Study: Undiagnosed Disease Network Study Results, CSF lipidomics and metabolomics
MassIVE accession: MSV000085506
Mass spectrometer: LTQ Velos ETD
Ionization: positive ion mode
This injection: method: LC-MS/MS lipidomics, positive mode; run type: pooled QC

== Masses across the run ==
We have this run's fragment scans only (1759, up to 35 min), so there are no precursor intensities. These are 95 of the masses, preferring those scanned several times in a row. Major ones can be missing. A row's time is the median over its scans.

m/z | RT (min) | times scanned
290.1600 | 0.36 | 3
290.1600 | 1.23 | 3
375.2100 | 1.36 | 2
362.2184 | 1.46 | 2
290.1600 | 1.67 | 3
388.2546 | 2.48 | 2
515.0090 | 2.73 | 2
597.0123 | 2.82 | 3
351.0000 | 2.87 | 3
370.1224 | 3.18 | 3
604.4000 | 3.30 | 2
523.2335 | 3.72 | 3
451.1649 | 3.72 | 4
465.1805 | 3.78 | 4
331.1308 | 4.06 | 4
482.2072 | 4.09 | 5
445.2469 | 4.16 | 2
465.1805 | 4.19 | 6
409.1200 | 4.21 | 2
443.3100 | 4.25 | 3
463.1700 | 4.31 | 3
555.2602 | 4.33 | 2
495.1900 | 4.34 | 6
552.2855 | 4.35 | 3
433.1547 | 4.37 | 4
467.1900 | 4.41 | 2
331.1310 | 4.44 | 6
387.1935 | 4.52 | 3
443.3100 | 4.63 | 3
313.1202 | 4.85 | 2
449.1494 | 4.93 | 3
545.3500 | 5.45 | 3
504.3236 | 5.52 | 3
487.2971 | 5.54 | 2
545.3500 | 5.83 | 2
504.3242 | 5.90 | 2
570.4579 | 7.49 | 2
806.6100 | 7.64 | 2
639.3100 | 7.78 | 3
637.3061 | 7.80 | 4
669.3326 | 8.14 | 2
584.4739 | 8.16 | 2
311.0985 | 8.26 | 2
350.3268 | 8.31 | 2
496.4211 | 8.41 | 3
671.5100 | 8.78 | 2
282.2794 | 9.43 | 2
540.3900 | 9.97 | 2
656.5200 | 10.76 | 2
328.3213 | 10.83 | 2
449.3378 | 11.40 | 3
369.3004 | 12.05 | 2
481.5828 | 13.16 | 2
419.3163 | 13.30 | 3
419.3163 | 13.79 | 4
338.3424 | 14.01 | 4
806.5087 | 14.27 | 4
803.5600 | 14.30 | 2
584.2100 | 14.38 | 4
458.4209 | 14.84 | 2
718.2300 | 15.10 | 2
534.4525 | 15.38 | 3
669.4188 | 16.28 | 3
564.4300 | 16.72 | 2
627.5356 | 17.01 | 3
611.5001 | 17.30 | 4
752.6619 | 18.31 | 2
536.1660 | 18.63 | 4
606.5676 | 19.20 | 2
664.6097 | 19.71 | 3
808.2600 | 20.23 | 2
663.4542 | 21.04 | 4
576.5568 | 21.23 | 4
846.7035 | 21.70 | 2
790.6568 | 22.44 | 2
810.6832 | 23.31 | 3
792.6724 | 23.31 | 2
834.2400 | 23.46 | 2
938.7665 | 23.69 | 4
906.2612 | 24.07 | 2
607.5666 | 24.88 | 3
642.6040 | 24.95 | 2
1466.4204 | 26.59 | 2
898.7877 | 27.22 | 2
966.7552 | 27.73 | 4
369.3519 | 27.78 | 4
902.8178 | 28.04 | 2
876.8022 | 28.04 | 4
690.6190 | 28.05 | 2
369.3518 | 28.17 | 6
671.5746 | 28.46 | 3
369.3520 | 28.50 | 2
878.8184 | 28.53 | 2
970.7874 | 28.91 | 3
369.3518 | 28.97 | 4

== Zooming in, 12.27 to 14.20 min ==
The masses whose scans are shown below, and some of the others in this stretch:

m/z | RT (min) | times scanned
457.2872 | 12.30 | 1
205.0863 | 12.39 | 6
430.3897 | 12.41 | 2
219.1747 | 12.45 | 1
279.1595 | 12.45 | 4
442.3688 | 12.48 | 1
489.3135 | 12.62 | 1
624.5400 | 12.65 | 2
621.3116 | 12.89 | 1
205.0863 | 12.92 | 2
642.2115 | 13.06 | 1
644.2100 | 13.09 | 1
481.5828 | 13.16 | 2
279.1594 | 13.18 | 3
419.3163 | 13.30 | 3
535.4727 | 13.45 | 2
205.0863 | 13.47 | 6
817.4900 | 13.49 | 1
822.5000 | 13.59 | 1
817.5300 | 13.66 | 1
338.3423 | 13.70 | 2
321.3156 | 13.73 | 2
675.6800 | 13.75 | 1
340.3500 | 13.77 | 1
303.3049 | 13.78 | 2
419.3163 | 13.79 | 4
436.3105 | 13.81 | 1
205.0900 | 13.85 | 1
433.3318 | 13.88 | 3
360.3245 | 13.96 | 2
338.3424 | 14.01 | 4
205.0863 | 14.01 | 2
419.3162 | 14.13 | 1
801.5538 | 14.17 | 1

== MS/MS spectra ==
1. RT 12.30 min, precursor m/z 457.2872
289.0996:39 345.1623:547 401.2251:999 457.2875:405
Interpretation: C28H42O3P+; most likely C28H41O3P as [M+H]+. No structure assigned. Estimated probability 0.71.
Annotated peaks: 457.2875: C28H42O3P+ precursor; 401.2251: C24H34O3P+ (loss of C4H8); 345.1623: C20H26O3P+
Possible structures for C28H41O3P [M+H]+ (probability): CC(C)(C)c1cc(C(C)(C)C)c2op(O)oc3c(C(C)(C)C)cc(C(C)(C)C)cc3c2c1: 0.27; something else: 0.73

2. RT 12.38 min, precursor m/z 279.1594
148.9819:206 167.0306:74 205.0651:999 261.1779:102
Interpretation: Ion formula C16H23O4+; adduct and structure open. This scan alone may not settle the call. Much of the strong signal is not assigned to this ion.

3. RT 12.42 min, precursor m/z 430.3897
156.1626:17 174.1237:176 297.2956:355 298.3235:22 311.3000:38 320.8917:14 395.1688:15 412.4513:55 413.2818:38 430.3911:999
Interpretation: Ion formula C25H52NO4+; adduct and structure open. This scan alone may not settle the call.

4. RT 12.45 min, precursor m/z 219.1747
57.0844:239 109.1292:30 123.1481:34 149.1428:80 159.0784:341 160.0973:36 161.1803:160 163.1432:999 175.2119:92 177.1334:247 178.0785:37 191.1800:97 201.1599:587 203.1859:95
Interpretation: Tentative composition C15H23O+.

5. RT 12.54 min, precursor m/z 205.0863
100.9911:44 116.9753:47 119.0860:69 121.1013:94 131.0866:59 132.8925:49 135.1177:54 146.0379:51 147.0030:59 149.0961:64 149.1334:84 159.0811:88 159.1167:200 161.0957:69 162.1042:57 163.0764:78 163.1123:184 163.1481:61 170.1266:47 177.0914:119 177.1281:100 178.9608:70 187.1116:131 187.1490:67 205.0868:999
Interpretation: Tentative composition C12H13O3+. This scan alone may not settle the call.

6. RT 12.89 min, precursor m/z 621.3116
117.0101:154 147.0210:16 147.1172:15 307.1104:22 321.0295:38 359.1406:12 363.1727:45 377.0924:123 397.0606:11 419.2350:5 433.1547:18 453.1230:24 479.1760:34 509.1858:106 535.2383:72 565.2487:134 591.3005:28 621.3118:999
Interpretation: C33H51O7P2+; most likely C33H50O7P2 as [M+H]+. No structure assigned. This scan alone may not settle the call. Estimated probability 0.72.
Annotated peaks: 621.3118: C33H51O7P2+ precursor; 591.3005: C32H49O6P2+ (loss of CH2O); 565.2487: C29H43O7P2+ (loss of C4H8); 535.2383: C28H41O6P2+ (loss of C5H10O); 509.1858: C25H35O7P2+; 479.1760: C24H33O6P2+; 453.1230: C21H27O7P2+; 433.1547: C19H31O7P2+; 397.0606: C17H19O7P2+; 377.0924: C15H23O7P2+; 363.1727: C20H28O4P+; 359.1406: C20H24O4P+; 321.0295: C11H15O7P2+; 307.1104: C16H20O4P+; 147.1172: C11H15+; 147.0210: C5H8O3P+
Possible structures for C33H50O7P2 [M+H]+ (probability): CC(C)(C)c1ccc(OP2OCC3(CO2)COP(=O)(Oc2ccc(C(C)(C)C)cc2C(C)(C)C)OC3)c(C(C)(C)C)c1: 0.26; CC(C)(C)c1ccc(OP2(=O)OCC3(CO2)COP(=O)(c2ccc(C(C)(C)C)cc2C(C)(C)C)OC3)c(C(C)(C)C)c1 (in silico): 0.03; something else: 0.71

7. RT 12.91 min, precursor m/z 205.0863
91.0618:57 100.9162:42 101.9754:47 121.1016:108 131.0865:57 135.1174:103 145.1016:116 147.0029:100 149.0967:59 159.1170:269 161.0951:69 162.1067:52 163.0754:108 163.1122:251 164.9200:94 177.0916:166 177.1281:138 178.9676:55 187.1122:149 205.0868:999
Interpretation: Tentative composition C12H13O3+. This scan alone may not settle the call.

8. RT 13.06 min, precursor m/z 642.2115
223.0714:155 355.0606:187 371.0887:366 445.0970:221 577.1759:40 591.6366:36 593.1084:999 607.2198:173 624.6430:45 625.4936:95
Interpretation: Reads as siloxane background ion. This scan alone may not settle the call. Estimated probability 0.93.

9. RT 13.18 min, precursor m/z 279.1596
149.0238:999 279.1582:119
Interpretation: C16H23O4+; most likely C16H22O4 as [M+H]+. No structure assigned. Estimated probability 0.96. Class: Benzene and substituted derivatives.
Annotated peaks: 279.1582: C16H23O4+ precursor; 149.0238: C8H5O3+

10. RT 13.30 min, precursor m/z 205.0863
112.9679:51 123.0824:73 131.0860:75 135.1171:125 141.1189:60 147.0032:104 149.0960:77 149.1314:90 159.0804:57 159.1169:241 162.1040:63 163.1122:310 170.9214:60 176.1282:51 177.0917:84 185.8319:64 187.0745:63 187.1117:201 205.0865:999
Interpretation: Tentative composition C12H13O3+.

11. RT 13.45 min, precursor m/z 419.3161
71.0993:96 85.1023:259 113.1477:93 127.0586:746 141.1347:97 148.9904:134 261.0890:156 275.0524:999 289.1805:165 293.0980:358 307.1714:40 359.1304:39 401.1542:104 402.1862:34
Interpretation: Tentative composition C26H43O4+. Much of the strong signal is not assigned to this ion.

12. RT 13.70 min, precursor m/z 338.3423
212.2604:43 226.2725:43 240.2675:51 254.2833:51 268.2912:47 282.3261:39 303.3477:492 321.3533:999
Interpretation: Ion formula C22H44NO+; adduct and structure open. This scan alone may not settle the call. Much of the strong signal is not assigned to this ion.

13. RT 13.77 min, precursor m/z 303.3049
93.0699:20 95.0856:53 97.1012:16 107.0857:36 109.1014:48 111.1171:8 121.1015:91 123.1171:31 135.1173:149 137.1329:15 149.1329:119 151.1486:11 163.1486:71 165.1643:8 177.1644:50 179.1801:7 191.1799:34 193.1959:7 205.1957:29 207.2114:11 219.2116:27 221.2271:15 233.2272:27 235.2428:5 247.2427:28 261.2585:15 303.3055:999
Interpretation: Ion formula C22H39+; adduct and structure open. Estimated probability 1.00.
Annotated peaks: 303.3055: C22H39+ precursor; 261.2585: C19H33+ (loss of C3H6); 247.2427: C18H31+ (loss of C4H8); 233.2272: C17H29+ (loss of C5H10); 221.2271: C16H29+ (loss of C6H10); 219.2116: C16H27+ (loss of C6H12); 207.2114: C15H27+ (loss of C7H12); 205.1957: C15H25+ (loss of C7H14); 193.1959: C14H25+; 191.1799: C14H23+; 179.1801: C13H23+; 177.1644: C13H21+; 165.1643: C12H21+; 163.1486: C12H19+; 151.1486: C11H19+; 149.1329: C11H17+; 137.1329: C10H17+; 135.1173: C10H15+; 123.1171: C9H15+; 121.1015: C9H13+; 111.1171: C8H15+; 109.1014: C8H13+; 107.0857: C8H11+; 97.1012: C7H13+; 95.0856: C7H11+; 93.0699: C7H9+

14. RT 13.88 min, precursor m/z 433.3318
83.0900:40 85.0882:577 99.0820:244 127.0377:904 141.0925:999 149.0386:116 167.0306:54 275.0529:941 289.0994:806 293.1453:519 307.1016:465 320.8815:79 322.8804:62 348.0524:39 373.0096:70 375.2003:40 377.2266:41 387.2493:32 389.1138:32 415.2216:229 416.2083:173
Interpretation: Tentative composition C27H45O4+. This scan alone may not settle the call. Much of the strong signal is not assigned to this ion.

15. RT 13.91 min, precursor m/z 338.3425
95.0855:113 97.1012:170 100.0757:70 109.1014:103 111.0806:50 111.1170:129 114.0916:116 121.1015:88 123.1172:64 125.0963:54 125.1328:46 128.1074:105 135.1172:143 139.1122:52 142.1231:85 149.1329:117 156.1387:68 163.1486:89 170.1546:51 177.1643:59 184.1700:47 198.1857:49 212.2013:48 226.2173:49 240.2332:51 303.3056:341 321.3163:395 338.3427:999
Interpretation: Lipid FA 22:1 amide (C22H43NO, [M+H]+), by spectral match. Belongs to fatty acid amide.
Annotated peaks: 338.3427: C22H44NO+ precursor; 321.3163: C22H41O+ (loss of NH3); 303.3056: C22H39+ (loss of H2O + NH3); 240.2332: C15H30NO+ (loss of C7H14); 226.2173: C14H28NO+; 212.2013: C13H26NO+; 198.1857: C12H24NO+; 184.1700: C11H22NO+; 177.1643: C13H21+; 170.1546: C10H20NO+; 163.1486: C12H19+; 156.1387: C9H18NO+; 149.1329: C11H17+; 142.1231: C8H16NO+; 139.1122: C9H15O+; 135.1172: C10H15+; 128.1074: C7H14NO+; 125.1328: C9H17+; 123.1172: C9H15+; 121.1015: C9H13+; 114.0916: C6H12NO+; 111.1170: C8H15+; 109.1014: C8H13+; 97.1012: C7H13+

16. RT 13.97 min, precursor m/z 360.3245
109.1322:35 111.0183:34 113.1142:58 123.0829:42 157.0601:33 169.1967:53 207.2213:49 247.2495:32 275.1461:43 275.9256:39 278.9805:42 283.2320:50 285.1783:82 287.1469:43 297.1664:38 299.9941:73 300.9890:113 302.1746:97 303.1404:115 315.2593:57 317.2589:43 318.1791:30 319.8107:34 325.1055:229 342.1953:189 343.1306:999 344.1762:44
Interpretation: Appears at about the same time as scan 15, and together they fit one molecule, C22H43NO, as [M+H]+ there and [M+Na]+ here. That would make the ion C22H43NNaO+.

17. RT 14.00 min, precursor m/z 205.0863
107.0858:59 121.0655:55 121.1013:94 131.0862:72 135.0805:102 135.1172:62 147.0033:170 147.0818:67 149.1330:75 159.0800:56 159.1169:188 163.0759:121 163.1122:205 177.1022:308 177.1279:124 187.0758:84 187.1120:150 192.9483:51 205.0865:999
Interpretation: Ion formula C12H13O3+; adduct and structure open. This scan alone may not settle the call.

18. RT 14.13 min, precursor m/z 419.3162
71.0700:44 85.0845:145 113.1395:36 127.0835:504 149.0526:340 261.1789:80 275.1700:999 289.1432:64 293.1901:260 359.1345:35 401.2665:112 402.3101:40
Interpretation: Ion formula C26H43O4+; adduct and structure open. This scan alone may not settle the call. Much of the strong signal is not assigned to this ion.

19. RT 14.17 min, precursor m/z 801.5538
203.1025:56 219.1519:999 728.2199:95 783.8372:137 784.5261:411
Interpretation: Tentative composition C48H73N4O6+. This scan alone may not settle the call. Much of the strong signal is not assigned to this ion.

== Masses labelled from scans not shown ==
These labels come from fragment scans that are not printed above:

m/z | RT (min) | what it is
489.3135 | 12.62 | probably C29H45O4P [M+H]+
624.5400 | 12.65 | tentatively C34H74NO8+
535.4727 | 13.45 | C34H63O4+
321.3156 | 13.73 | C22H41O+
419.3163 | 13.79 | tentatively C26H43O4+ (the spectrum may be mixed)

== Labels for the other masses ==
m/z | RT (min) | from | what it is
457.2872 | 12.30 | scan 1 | probably C28H41O3P [M+H]+
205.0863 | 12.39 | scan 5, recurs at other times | tentatively C12H13O3+ (perhaps background, or a peak's tail)
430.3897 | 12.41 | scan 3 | probably C25H52NO4+
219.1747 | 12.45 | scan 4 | tentatively C15H23O+
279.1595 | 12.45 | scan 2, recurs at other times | probably C16H23O4+ (the spectrum may be mixed) (perhaps background, or a peak's tail)
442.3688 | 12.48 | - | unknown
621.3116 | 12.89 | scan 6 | probably C33H50O7P2 [M+H]+
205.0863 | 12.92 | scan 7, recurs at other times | tentatively C12H13O3+ (perhaps background, or a peak's tail)
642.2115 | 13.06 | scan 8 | probably a siloxane background ion
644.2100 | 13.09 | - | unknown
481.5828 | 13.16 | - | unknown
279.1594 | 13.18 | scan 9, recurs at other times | probably C16H22O4 [M+H]+ (perhaps background, or a peak's tail)
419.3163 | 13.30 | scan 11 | tentatively C26H43O4+ (the spectrum may be mixed)
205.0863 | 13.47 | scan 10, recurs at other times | tentatively C12H13O3+ (perhaps background, or a peak's tail)
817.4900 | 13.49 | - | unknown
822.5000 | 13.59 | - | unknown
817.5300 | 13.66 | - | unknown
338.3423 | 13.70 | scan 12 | probably C22H44NO+ (the spectrum may be mixed)
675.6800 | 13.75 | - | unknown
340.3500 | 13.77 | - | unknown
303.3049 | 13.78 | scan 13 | C22H39+
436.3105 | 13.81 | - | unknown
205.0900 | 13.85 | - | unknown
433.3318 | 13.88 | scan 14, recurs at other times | tentatively C27H45O4+ (the spectrum may be mixed) (perhaps background, or a peak's tail)
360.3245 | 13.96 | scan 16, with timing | probably [M+Na]+ of the molecule that gives 338.3424 (putatively FA 22:1 amide), usually a lab contaminant
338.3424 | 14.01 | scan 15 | putatively FA 22:1 amide, C22H43NO [M+H]+, usually a lab contaminant
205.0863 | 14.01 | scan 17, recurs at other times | probably C12H13O3+ (perhaps background, or a peak's tail)
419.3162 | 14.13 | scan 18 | probably C26H43O4+ (the spectrum may be mixed)
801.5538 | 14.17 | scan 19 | tentatively C48H73N4O6+ (the spectrum may be mixed)

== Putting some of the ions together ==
- At 14.01 min, 2 masses probably come from one molecule, putatively FA 22:1 amide (C22H43NO), usually a lab contaminant: 338.3424 [M+H]+ and 360.3245 [M+Na]+.